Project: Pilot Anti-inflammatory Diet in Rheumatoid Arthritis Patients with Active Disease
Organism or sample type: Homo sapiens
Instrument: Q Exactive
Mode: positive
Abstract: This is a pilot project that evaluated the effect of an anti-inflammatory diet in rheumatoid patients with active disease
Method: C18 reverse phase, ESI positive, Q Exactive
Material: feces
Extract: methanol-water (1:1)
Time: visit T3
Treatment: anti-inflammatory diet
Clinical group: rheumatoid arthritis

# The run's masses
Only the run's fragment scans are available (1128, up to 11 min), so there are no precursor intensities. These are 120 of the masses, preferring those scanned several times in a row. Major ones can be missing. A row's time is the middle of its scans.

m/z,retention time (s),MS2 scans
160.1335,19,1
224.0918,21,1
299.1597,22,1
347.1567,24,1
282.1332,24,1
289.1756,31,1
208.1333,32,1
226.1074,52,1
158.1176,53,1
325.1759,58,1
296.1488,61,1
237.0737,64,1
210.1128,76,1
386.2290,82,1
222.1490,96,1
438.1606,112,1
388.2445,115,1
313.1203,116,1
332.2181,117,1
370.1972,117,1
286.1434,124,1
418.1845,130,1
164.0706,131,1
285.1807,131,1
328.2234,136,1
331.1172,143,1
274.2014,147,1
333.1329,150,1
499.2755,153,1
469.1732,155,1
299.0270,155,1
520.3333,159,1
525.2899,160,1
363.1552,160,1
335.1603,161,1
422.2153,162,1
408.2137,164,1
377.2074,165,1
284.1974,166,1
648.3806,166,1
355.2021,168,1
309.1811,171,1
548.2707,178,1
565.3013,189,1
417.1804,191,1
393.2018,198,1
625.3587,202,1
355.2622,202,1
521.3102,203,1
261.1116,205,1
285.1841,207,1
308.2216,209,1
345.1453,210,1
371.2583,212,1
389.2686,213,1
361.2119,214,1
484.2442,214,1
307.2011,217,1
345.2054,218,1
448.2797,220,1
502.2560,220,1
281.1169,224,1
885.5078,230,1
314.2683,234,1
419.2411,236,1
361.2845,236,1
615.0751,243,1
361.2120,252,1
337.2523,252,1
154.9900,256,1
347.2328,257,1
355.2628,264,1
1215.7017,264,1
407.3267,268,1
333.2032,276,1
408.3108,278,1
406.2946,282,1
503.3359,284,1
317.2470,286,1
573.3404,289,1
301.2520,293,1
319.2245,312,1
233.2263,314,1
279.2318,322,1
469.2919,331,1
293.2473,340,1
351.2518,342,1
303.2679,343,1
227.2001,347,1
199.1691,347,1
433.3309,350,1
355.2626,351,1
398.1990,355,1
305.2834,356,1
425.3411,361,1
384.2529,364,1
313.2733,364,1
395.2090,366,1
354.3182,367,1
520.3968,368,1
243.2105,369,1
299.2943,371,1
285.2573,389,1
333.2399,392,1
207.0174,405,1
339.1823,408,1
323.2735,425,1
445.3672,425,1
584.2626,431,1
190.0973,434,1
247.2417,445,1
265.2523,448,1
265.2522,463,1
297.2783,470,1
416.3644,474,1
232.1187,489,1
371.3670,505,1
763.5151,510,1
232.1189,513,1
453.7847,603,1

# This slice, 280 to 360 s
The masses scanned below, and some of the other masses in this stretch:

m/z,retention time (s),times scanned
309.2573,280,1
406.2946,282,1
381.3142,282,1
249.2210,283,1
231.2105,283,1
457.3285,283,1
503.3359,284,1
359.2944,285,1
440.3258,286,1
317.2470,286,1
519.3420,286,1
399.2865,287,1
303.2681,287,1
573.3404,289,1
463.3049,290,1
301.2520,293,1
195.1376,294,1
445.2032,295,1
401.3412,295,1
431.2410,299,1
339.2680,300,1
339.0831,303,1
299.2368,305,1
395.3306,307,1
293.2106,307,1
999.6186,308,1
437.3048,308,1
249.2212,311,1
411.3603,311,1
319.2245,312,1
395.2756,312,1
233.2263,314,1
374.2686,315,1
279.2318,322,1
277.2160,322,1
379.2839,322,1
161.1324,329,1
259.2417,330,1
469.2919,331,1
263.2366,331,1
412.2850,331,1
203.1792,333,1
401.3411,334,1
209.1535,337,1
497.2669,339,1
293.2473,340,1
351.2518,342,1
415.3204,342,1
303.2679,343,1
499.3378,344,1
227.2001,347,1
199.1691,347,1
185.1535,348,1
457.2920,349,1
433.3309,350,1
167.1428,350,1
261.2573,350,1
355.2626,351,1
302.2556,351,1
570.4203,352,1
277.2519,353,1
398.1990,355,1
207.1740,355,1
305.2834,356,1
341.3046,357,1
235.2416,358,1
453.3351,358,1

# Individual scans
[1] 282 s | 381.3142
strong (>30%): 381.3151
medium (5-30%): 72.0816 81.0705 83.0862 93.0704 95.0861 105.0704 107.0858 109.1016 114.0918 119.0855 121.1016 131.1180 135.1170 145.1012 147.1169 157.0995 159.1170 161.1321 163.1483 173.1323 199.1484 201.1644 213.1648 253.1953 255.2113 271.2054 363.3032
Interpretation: Ion formula probably C27H41O+. Confidence 0.56.
Fragment ions:
381.3151 = precursor
271.2054 = C19H27O+
255.2113 = C19H27+
253.1953 = C19H25+
213.1648 = C16H21+
201.1644 = C15H21+
199.1484 = C15H19+
173.1323 = C13H17+
163.1483 = C12H19+
161.1321 = C12H17+
159.1170 = C12H15+
147.1169 = C11H15+
145.1012 = C11H13+
135.1170 = C10H15+
121.1016 = C9H13+
119.0855 = C9H11+
109.1016 = C8H13+
107.0858 = C8H11+
105.0704 = C8H9+
95.0861 = C7H11+
93.0704 = C7H9+
83.0862 = C6H11+
81.0705 = C6H9+
Candidates, with the chance of each:
0.04 CC(C=CC1CC1C)C1CCC2C3=CC=C4CC(O)CCC4(C)C3CCC21C as [M+H]+
0.04 Secalciferol, C=C1CCC(O)CC1=CC=C1CCCC2(C)C1CCC2C(C)CCC(O)C(C)(C)O as [M+H-2H2O]+
0.04 C=C(C)CC=CC(C)C1CCC2C3=CC=C4CC(O)CCC4(C)C3CCC21C as [M+H]+
0.88 not listed

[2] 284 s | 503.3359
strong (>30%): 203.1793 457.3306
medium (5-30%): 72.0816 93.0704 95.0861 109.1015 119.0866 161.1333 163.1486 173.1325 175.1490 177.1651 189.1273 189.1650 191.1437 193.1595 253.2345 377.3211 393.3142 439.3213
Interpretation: [M+H]+ of C30H46O6; best candidate, uncertain: Medicagenic acid, CC1(C)CCC2(C(=O)O)CCC3(C)C(=CCC4C5(C)CC(O)C(O)C(C)(C(=O)O)C5CCC43C)C2C1. Confidence 0.57.
Fragment ions:
457.3306 = C29H45O4+ (loss of CH2O2)
439.3213 = C29H43O3+ (loss of CH2O2 + H2O)
377.3211 = C28H41+
203.1793 = C15H23+
193.1595 = C13H21O+
191.1437 = C13H19O+
189.1650 = C14H21+
189.1273 = C13H17O+
177.1651 = C13H21+
175.1490 = C13H19+
173.1325 = C13H17+
163.1486 = C12H19+
161.1333 = C12H17+
119.0866 = C9H11+
109.1015 = C8H13+
95.0861 = C7H11+
93.0704 = C7H9+
Candidates for C30H46O6 [M+H]+, with the chance of each:
0.57 Medicagenic acid, CC1(C)CCC2(C(=O)O)CCC3(C)C(=CCC4C5(C)CC(O)C(O)C(C)(C(=O)O)C5CCC43C)C2C1
0.43 not listed

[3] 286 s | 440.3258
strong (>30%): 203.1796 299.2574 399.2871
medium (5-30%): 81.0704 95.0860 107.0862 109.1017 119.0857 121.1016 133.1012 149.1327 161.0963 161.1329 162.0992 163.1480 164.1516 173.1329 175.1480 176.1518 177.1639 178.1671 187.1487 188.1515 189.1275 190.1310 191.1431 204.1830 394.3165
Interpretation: Fragments with one fitting formula: 173.1329 C13H17+, 163.1480 C12H19+, 161.1329 C12H17+, 149.1327 C11H17+, 133.1012 C10H13+, 121.1016 C9H13+, 119.0857 C9H11+, 109.1017 C8H13+, 107.0862 C8H11+, 95.0860 C7H11+, 81.0704 C6H9+. Formula: undetermined. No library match.

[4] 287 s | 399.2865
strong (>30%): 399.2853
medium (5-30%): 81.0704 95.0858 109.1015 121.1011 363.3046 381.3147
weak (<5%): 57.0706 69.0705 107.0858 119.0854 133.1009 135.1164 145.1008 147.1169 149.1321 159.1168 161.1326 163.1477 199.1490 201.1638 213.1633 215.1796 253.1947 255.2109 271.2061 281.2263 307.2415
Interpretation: Fragments with one fitting formula: 161.1326 C12H17+, 159.1168 C12H15+, 147.1169 C11H15+, 133.1009 C10H13+, 121.1011 C9H13+, 119.0854 C9H11+, 109.1015 C8H13+, 107.0858 C8H11+, 95.0858 C7H11+, 81.0704 C6H9+, 69.0705 C5H9+. Formula: undetermined. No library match.

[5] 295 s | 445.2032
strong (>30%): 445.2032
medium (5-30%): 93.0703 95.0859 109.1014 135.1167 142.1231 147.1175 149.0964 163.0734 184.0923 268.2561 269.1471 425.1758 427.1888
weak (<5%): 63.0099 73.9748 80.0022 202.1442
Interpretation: Fragments with one fitting formula: 149.0964 C10H13O+, 147.1175 C11H15+, 142.1231 C8H16NO+, 135.1167 C10H15+, 109.1014 C8H13+, 95.0859 C7H11+, 93.0703 C7H9+. Formula: undetermined. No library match.

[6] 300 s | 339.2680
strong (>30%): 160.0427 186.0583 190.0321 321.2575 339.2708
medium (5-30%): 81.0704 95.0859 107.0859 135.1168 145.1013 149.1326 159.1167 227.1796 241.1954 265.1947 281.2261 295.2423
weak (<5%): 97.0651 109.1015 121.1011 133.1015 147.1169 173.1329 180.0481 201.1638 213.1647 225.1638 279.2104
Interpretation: Ion formula probably C24H35O+.

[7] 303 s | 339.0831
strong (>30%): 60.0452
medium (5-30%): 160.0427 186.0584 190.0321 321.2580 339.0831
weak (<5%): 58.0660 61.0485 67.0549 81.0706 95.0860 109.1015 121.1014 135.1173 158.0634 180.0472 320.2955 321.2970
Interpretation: Ion C15H19N2O3S2+, likely [M+H]+ of C15H18N2O3S2; structure open. Confidence 0.92. Likely class: Carboxylic acids and derivatives.
Fragment ions:
339.0831 = precursor
190.0321 = C10H8NOS+
186.0584 = C8H12NO2S+
160.0427 = C6H10NO2S+
60.0452 = C2H6NO+
Candidates for C15H18N2O3S2 [M+H]+, with the chance of each:
0.18 Thiazostatin B, CN1C(C2CSC(c3ccccc3O)=N2)SCC1(C)C(=O)O
0.16 Pyochelin Methyl Ester, COC(=O)C1CSC(C2CSC(c3ccccc3O)=N2)N1C
0.03 CCN1C(C(=O)O)CSC1C1CSC(c2ccccc2O)=N1
0.63 not listed

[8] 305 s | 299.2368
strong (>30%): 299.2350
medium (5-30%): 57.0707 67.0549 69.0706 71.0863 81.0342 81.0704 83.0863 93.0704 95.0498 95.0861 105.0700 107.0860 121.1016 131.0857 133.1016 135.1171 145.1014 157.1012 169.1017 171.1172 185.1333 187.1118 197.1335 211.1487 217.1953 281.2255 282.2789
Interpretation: Fragments with one fitting formula: 171.1172 C13H15+, 169.1017 C13H13+, 157.1012 C12H13+, 145.1014 C11H13+, 135.1171 C10H15+, 133.1016 C10H13+, 131.0857 C10H11+, 121.1016 C9H13+, 107.0860 C8H11+, 105.0700 C8H9+, 95.0861 C7H11+, 95.0498 C6H7O+, 93.0704 C7H9+, 83.0863 C6H11+, 81.0704 C6H9+, 81.0342 C5H5O+, 67.0549 C5H7+. Formula: undetermined. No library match.

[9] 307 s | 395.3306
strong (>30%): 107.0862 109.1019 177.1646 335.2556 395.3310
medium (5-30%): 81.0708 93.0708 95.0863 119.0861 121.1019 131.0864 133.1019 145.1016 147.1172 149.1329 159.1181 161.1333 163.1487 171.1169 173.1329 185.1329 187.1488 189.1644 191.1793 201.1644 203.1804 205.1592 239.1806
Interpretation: Ion formula probably C28H43O+. Confidence 0.66.
Fragment ions:
395.3310 = precursor
239.1806 = C18H23+
205.1592 = C14H21O+
203.1804 = C15H23+
201.1644 = C15H21+
191.1793 = C14H23+
189.1644 = C14H21+
187.1488 = C14H19+
185.1329 = C14H17+
177.1646 = C13H21+
173.1329 = C13H17+
171.1169 = C13H15+
163.1487 = C12H19+
161.1333 = C12H17+
159.1181 = C12H15+
149.1329 = C11H17+
147.1172 = C11H15+
145.1016 = C11H13+
133.1019 = C10H13+
131.0864 = C10H11+
121.1019 = C9H13+
119.0861 = C9H11+
109.1019 = C8H13+
107.0862 = C8H11+
95.0863 = C7H11+
93.0708 = C7H9+
81.0708 = C6H9+
Candidates, with the chance of each:
0.25 1alpha-hydroxyvitamin D2, C=C1C(=CC=C2CCCC3(C)C2CCC3C(C)C=CC(C)C(C)C)CC(O)CC1O as [M+H-H2O]+
0.07 ergosta-5,7,22,24(28)-tetraen-3beta-ol, C=C(C=CC(C)C1CCC2C3=CC=C4CC(O)CCC4(C)C3CCC21C)C(C)C as [M+H]+
0.03 C=C(C=CC(C)C1CCC2C3=CC=C4CCCCC4(C)C3CCC21C)C(C)CO as [M+H]+
0.65 not listed

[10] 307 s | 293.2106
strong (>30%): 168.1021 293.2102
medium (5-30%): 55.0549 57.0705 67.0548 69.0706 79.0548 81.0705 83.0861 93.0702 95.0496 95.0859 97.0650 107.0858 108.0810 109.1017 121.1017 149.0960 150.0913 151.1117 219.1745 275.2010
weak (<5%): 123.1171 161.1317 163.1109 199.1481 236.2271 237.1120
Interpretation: Ion formula C18H29O3+; adduct and structure open. Confidence 0.97.
Fragment ions:
293.2102 = precursor
275.2010 = C18H27O2+ (loss of H2O)
219.1745 = C15H23O+ (loss of C3H6O2)
199.1481 = C15H19+
151.1117 = C10H15O+
149.0960 = C10H13O+
123.1171 = C9H15+
121.1017 = C9H13+
109.1017 = C8H13+
107.0858 = C8H11+
97.0650 = C6H9O+
95.0859 = C7H11+
95.0496 = C6H7O+
93.0702 = C7H9+
83.0861 = C6H11+
81.0705 = C6H9+
79.0548 = C6H7+
69.0706 = C5H9+
67.0548 = C5H7+
57.0705 = C4H9+
55.0549 = C4H7+

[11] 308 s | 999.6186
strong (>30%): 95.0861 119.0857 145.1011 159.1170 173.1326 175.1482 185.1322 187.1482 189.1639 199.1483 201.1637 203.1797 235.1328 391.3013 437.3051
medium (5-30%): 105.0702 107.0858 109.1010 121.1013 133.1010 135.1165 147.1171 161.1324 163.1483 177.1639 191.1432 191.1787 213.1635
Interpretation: Fragments with one fitting formula: 173.1326 C13H17+, 163.1483 C12H19+, 161.1324 C12H17+, 159.1170 C12H15+, 147.1171 C11H15+, 145.1011 C11H13+, 135.1165 C10H15+, 133.1010 C10H13+, 121.1013 C9H13+, 119.0857 C9H11+, 109.1010 C8H13+, 107.0858 C8H11+, 105.0702 C8H9+, 95.0861 C7H11+. Formula: undetermined. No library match.

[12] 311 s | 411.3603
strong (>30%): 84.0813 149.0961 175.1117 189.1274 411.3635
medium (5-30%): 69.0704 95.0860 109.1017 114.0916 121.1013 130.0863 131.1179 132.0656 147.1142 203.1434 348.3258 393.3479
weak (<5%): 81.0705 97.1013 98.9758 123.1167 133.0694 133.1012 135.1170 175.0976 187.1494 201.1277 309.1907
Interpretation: Fragments with one fitting formula: 149.0961 C10H13O+, 132.0656 C5H10NO3+, 131.1179 C6H15N2O+, 130.0863 C6H12NO2+, 121.1013 C9H13+, 114.0916 C6H12NO+, 109.1017 C8H13+, 95.0860 C7H11+, 84.0813 C5H10N+, 69.0704 C5H9+. Possible markers: 84.0813 (lysine or pipecolate immonium). Formula: undetermined. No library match.

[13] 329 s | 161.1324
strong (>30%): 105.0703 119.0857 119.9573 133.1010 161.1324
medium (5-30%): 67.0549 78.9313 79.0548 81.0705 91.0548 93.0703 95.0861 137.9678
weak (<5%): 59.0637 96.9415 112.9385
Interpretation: Ion formula C12H17+; adduct and structure open. Confidence 1.00.
Fragment ions:
161.1324 = precursor
133.1010 = C10H13+ (loss of C2H4)
119.0857 = C9H11+ (loss of C3H6)
105.0703 = C8H9+ (loss of C4H8)
95.0861 = C7H11+ (loss of C5H6)
93.0703 = C7H9+ (loss of C5H8)
91.0548 = C7H7+ (loss of C5H10)
81.0705 = C6H9+ (loss of C6H8)
79.0548 = C6H7+ (loss of C6H10)
67.0549 = C5H7+ (loss of C7H10)
Candidates for C12H18O [M+H-H2O]+, with the chance of each:
0.06 CC1(C)C2CC=C(C3(O)CC3)C1C2
0.06 2-ethenyl-6-ethylidenebicyclo[2.2.2]octan-2-ol, C=CC1(O)CC2CCC1C(=CC)C2
0.88 not listed

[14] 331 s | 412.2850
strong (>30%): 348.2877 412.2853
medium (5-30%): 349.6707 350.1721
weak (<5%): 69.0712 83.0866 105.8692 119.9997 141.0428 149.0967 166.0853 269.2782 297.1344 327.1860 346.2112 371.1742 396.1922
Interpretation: Ion C21H43NNaO3S+, likely [M+Na]+ of C21H43NO3S; structure open. This ion alone may not settle the call. Confidence 0.89.
Fragment ions:
412.2853 = precursor
348.2877 = C20H39NNaO2+ (loss of CH4OS)
149.0967 = C10H13O+
83.0866 = C6H11+

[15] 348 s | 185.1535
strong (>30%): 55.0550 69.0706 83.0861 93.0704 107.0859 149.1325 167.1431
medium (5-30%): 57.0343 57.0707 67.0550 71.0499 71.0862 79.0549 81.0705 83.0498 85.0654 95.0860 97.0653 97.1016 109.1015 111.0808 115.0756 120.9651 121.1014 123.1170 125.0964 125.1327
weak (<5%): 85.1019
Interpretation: [M+H]+ of C11H20O2; probably delta-Undecalactone, CCCCCCC1CCCC(=O)O1 or a near isomer. Confidence 0.80.
Fragment ions:
167.1431 = C11H19O+ (loss of H2O)
149.1325 = C11H17+ (loss of 2 H2O)
125.1327 = C9H17+ (loss of C2H4O2)
125.0964 = C8H13O+ (loss of C3H8O)
123.1170 = C9H15+ (loss of C2H6O2)
121.1014 = C9H13+
115.0756 = C6H11O2+ (loss of C5H10)
111.0808 = C7H11O+ (loss of C4H10O)
109.1015 = C8H13+ (loss of C3H8O2)
107.0859 = C8H11+
97.1016 = C7H13+ (loss of C4H8O2)
97.0653 = C6H9O+ (loss of C5H12O)
95.0860 = C7H11+ (loss of C4H10O2)
93.0704 = C7H9+
85.1019 = C6H13+
85.0654 = C5H9O+
83.0861 = C6H11+
83.0498 = C5H7O+
81.0705 = C6H9+
79.0549 = C6H7+
71.0862 = C5H11+
71.0499 = C4H7O+
69.0706 = C5H9+
67.0550 = C5H7+
57.0707 = C4H9+
57.0343 = C3H5O+
55.0550 = C4H7+
Candidates, with the chance of each:
0.18 delta-Undecalactone, CCCCCCC1CCCC(=O)O1 as [M+H]+
0.06 11-hydroxyundecanoic acid, O=C(O)CCCCCCCCCCO as [M+H-H2O]+
0.04 CCCCCCC1(C)CCC(=O)O1 as [M+H]+
0.72 not listed

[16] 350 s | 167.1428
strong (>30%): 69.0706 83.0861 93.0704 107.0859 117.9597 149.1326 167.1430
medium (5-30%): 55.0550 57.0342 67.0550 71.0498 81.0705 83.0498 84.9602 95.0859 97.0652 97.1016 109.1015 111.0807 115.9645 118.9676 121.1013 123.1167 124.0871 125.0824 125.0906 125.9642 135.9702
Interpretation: Comes out with scan 15, and together they fit one molecule, C11H20O2, as [M+H]+ there and [M+H-H2O]+ here. The ion is then C11H19O+.
Fragment ions:
167.1430 = precursor
149.1326 = C11H17+ (loss of H2O)
123.1167 = C9H15+ (loss of C2H4O)
121.1013 = C9H13+ (loss of C2H6O)
111.0807 = C7H11O+ (loss of C4H8)
109.1015 = C8H13+ (loss of C3H6O)
107.0859 = C8H11+ (loss of C3H8O)
97.1016 = C7H13+ (loss of C4H6O)
97.0652 = C6H9O+ (loss of C5H10)
95.0859 = C7H11+ (loss of C4H8O)
93.0704 = C7H9+ (loss of C4H10O)
83.0861 = C6H11+ (loss of C5H8O)
83.0498 = C5H7O+ (loss of C6H12)
81.0705 = C6H9+ (loss of C5H10O)
71.0498 = C4H7O+ (loss of C7H12)
69.0706 = C5H9+ (loss of C6H10O)
67.0550 = C5H7+
57.0342 = C3H5O+
55.0550 = C4H7+

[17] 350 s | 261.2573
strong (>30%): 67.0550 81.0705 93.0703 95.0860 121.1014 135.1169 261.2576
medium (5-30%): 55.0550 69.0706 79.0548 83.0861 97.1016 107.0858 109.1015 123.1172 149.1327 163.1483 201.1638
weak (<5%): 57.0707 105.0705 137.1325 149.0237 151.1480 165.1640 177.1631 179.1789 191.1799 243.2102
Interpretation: Ion formula C19H33+; adduct and structure open. Confidence 1.00.
Fragment ions:
261.2576 = precursor
179.1789 = C13H23+ (loss of C6H10)
177.1631 = C13H21+ (loss of C6H12)
165.1640 = C12H21+ (loss of C7H12)
163.1483 = C12H19+ (loss of C7H14)
151.1480 = C11H19+
149.1327 = C11H17+
137.1325 = C10H17+
135.1169 = C10H15+
123.1172 = C9H15+
121.1014 = C9H13+
109.1015 = C8H13+
107.0858 = C8H11+
105.0705 = C8H9+
97.1016 = C7H13+
95.0860 = C7H11+
93.0703 = C7H9+
83.0861 = C6H11+
81.0705 = C6H9+
79.0548 = C6H7+
69.0706 = C5H9+
67.0550 = C5H7+
57.0707 = C4H9+
55.0550 = C4H7+

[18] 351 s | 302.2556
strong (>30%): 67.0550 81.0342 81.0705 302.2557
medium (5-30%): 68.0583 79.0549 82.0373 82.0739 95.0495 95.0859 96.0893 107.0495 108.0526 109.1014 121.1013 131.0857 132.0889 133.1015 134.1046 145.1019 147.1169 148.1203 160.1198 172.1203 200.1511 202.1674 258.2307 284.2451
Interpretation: Ion formula probably C21H33O+. What was isolated is the M+1 isotope of that ion. Confidence 0.76.

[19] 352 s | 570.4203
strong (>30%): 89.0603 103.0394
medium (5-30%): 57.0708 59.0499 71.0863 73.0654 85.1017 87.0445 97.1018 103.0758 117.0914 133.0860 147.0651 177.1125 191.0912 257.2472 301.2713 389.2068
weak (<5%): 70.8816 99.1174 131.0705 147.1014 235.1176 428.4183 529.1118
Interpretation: Tentatively CCCCCCCCCCCCOCCOCCOCCOCCOCCOCCOCCOCC(=O)O or a related isomer (C28H56O10, [M+NH4]+). Confidence 0.55. Likely class: Carboxylic acids and derivatives.
Fragment ions:
257.2472 = C16H33O2+
235.1176 = C10H19O6+
191.0912 = C8H15O5+
177.1125 = C8H17O4+
147.1014 = C7H15O3+
147.0651 = C6H11O4+
133.0860 = C6H13O3+
131.0705 = C6H11O3+
117.0914 = C6H13O2+
103.0758 = C5H11O2+
103.0394 = C4H7O3+
99.1174 = C7H15+
97.1018 = C7H13+
89.0603 = C4H9O2+
87.0445 = C4H7O2+
85.1017 = C6H13+
73.0654 = C4H9O+
71.0863 = C5H11+
59.0499 = C3H7O+
57.0708 = C4H9+

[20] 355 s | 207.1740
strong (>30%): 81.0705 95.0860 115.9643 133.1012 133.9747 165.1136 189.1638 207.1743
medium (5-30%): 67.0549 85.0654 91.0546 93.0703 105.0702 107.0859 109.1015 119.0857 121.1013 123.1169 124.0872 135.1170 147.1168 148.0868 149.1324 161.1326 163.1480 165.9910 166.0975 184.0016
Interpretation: Ion C14H23O+, likely [M+H]+ of C14H22O; structure open. Confidence 0.88.
Fragment ions:
207.1743 = precursor
189.1638 = C14H21+ (loss of H2O)
163.1480 = C12H19+ (loss of C2H4O)
161.1326 = C12H17+ (loss of C2H6O)
149.1324 = C11H17+ (loss of C3H6O)
147.1168 = C11H15+ (loss of C3H8O)
135.1170 = C10H15+ (loss of C4H8O)
133.1012 = C10H13+ (loss of C4H10O)
123.1169 = C9H15+ (loss of C5H8O)
121.1013 = C9H13+ (loss of C5H10O)
119.0857 = C9H11+ (loss of C5H12O)
109.1015 = C8H13+ (loss of C6H10O)
107.0859 = C8H11+
105.0702 = C8H9+
95.0860 = C7H11+
93.0703 = C7H9+
91.0546 = C7H7+
85.0654 = C5H9O+
81.0705 = C6H9+
67.0549 = C5H7+

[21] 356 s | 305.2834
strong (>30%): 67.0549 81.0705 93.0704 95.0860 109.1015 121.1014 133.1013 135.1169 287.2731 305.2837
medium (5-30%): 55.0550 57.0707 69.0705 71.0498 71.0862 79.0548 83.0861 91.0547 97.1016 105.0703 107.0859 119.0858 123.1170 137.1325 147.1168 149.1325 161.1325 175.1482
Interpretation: Ion formula C21H37O+; adduct and structure open. Confidence 1.00.
Fragment ions:
305.2837 = precursor
287.2731 = C21H35+ (loss of H2O)
175.1482 = C13H19+
161.1325 = C12H17+
149.1325 = C11H17+
147.1168 = C11H15+
137.1325 = C10H17+
135.1169 = C10H15+
133.1013 = C10H13+
123.1170 = C9H15+
121.1014 = C9H13+
119.0858 = C9H11+
109.1015 = C8H13+
107.0859 = C8H11+
105.0703 = C8H9+
97.1016 = C7H13+
95.0860 = C7H11+
93.0704 = C7H9+
91.0547 = C7H7+
83.0861 = C6H11+
81.0705 = C6H9+
79.0548 = C6H7+
71.0862 = C5H11+
71.0498 = C4H7O+
69.0705 = C5H9+
67.0549 = C5H7+
57.0707 = C4H9+
55.0550 = C4H7+

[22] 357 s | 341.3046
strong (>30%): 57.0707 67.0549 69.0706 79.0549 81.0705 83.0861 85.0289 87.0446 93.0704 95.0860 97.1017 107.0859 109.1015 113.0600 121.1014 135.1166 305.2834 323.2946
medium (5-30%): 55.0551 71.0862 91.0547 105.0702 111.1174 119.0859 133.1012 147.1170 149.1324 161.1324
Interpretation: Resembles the [M+H]+ spectrum of FA 22:1 (m/z 339.3258); the precursor differs by +O -CH2. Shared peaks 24, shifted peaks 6. Ion C21H41O3+, neutral C21H40O3. The scaffold is a hypothesis.
Fragment ions:
323.2946 = C21H39O2+ (loss of H2O)
305.2834 = C21H37O+ (loss of 2 H2O)
149.1324 = C11H17+
135.1166 = C10H15+
121.1014 = C9H13+
113.0600 = C6H9O2+
111.1174 = C8H15+
109.1015 = C8H13+
107.0859 = C8H11+
97.1017 = C7H13+
95.0860 = C7H11+
93.0704 = C7H9+
87.0446 = C4H7O2+
85.0289 = C4H5O2+
83.0861 = C6H11+
81.0705 = C6H9+
79.0549 = C6H7+
71.0862 = C5H11+
69.0706 = C5H9+
67.0549 = C5H7+
57.0707 = C4H9+
55.0551 = C4H7+

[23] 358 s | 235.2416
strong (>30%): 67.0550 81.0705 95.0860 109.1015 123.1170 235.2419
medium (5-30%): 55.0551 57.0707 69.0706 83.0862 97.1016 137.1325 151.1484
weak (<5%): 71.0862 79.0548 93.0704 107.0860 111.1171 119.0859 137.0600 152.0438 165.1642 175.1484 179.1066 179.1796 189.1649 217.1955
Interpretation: Ion formula C17H31+; adduct and structure open. Confidence 1.00.
Fragment ions:
235.2419 = precursor
151.1484 = C11H19+ (loss of C6H12)
137.1325 = C10H17+ (loss of C7H14)
123.1170 = C9H15+
109.1015 = C8H13+
97.1016 = C7H13+
95.0860 = C7H11+
83.0862 = C6H11+
81.0705 = C6H9+
69.0706 = C5H9+
67.0550 = C5H7+
57.0707 = C4H9+
55.0551 = C4H7+
Candidates, with the chance of each:
0.14 heptadeca-8,10-dien-7-ol, CCCCCCC=CC=CC(O)CCCCCC as [M+H-H2O]+
0.14 heptadeca-9,11-dien-8-ol, CCCCCC=CC=CC(O)CCCCCCC as [M+H-H2O]+
0.13 heptadeca-7,9-dien-6-ol, CCCCCCCC=CC=CC(O)CCCCC as [M+H-H2O]+
0.08 3Z,6Z,9Z-Heptadecatriene, CCC=CCC=CCC=CCCCCCCC as [M+H]+
0.51 not listed

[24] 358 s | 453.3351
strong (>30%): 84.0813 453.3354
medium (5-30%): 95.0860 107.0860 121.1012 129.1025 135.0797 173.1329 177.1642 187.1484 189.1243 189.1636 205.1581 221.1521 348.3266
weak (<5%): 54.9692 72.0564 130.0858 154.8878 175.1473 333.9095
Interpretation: Fragments with one fitting formula: 173.1329 C13H17+, 129.1025 C6H13N2O+, 121.1012 C9H13+, 107.0860 C8H11+, 95.0860 C7H11+, 84.0813 C5H10N+. Possible markers: 84.0813 (lysine or pipecolate immonium). Formula: undetermined. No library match.

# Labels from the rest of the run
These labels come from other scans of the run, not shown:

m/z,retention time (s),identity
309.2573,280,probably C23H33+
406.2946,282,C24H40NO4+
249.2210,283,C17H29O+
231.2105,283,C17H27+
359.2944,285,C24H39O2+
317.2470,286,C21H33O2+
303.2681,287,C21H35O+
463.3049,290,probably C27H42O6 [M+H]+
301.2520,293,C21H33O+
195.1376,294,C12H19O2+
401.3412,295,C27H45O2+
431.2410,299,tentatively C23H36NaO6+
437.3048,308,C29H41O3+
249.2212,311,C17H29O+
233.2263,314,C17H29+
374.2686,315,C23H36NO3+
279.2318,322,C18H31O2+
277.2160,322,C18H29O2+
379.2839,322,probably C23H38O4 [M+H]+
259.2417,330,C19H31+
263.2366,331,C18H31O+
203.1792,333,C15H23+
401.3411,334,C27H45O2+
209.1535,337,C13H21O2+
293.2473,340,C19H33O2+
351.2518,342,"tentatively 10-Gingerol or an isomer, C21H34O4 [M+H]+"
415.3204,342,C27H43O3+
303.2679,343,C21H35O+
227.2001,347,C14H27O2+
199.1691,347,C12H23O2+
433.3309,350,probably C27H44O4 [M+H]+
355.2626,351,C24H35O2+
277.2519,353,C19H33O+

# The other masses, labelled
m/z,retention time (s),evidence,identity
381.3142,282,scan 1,tentatively C27H41O+
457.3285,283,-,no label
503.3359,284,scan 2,"tentatively Medicagenic acid, C30H46O6 [M+H]+"
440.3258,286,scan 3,no label
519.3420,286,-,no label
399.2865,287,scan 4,no label
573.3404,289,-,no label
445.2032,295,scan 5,no label
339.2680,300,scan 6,tentatively C24H35O+
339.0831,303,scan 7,probably C15H18N2O3S2 [M+H]+
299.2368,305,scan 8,no label
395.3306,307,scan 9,tentatively C28H43O+
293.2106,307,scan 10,C18H29O3+
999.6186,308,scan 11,no label
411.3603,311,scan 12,no label
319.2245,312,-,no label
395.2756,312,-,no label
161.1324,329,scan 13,C12H17+
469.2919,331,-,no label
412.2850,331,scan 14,probably C21H43NO3S [M+Na]+
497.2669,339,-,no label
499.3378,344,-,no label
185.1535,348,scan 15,"likely delta-Undecalactone or an isomer, C11H20O2 [M+H]+"
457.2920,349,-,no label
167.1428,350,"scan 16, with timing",probably [M+H-H2O]+ of the molecule that gives 185.1535 (likely delta-Undecalactone or an isomer)
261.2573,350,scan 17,C19H33+
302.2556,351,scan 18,perhaps an isotope peak of C21H33O+
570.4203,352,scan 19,"tentatively CCCCCCCCCCCCOCCOCCOCCOCCOCCOCCOCCOCC(=O)O or an isomer, C28H56O10 [M+NH4]+, usually a lab contaminant"
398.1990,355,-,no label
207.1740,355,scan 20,probably C14H22O [M+H]+
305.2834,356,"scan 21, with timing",probably [M+H-2H2O]+ of the molecule that gives 341.3046 (C21H40O3)
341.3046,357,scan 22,probably C21H40O3 [M+H]+
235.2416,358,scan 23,C17H31+
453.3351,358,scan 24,no label

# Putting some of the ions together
- At 348 s, 2 masses probably come from one molecule, likely delta-Undecalactone or an isomer (C11H20O2): 185.1535 [M+H]+ and 167.1428 [M+H-H2O]+.
- At 357 s, 2 masses probably come from one molecule, C21H40O3: 341.3046 [M+H]+ and 305.2834 [M+H-2H2O]+.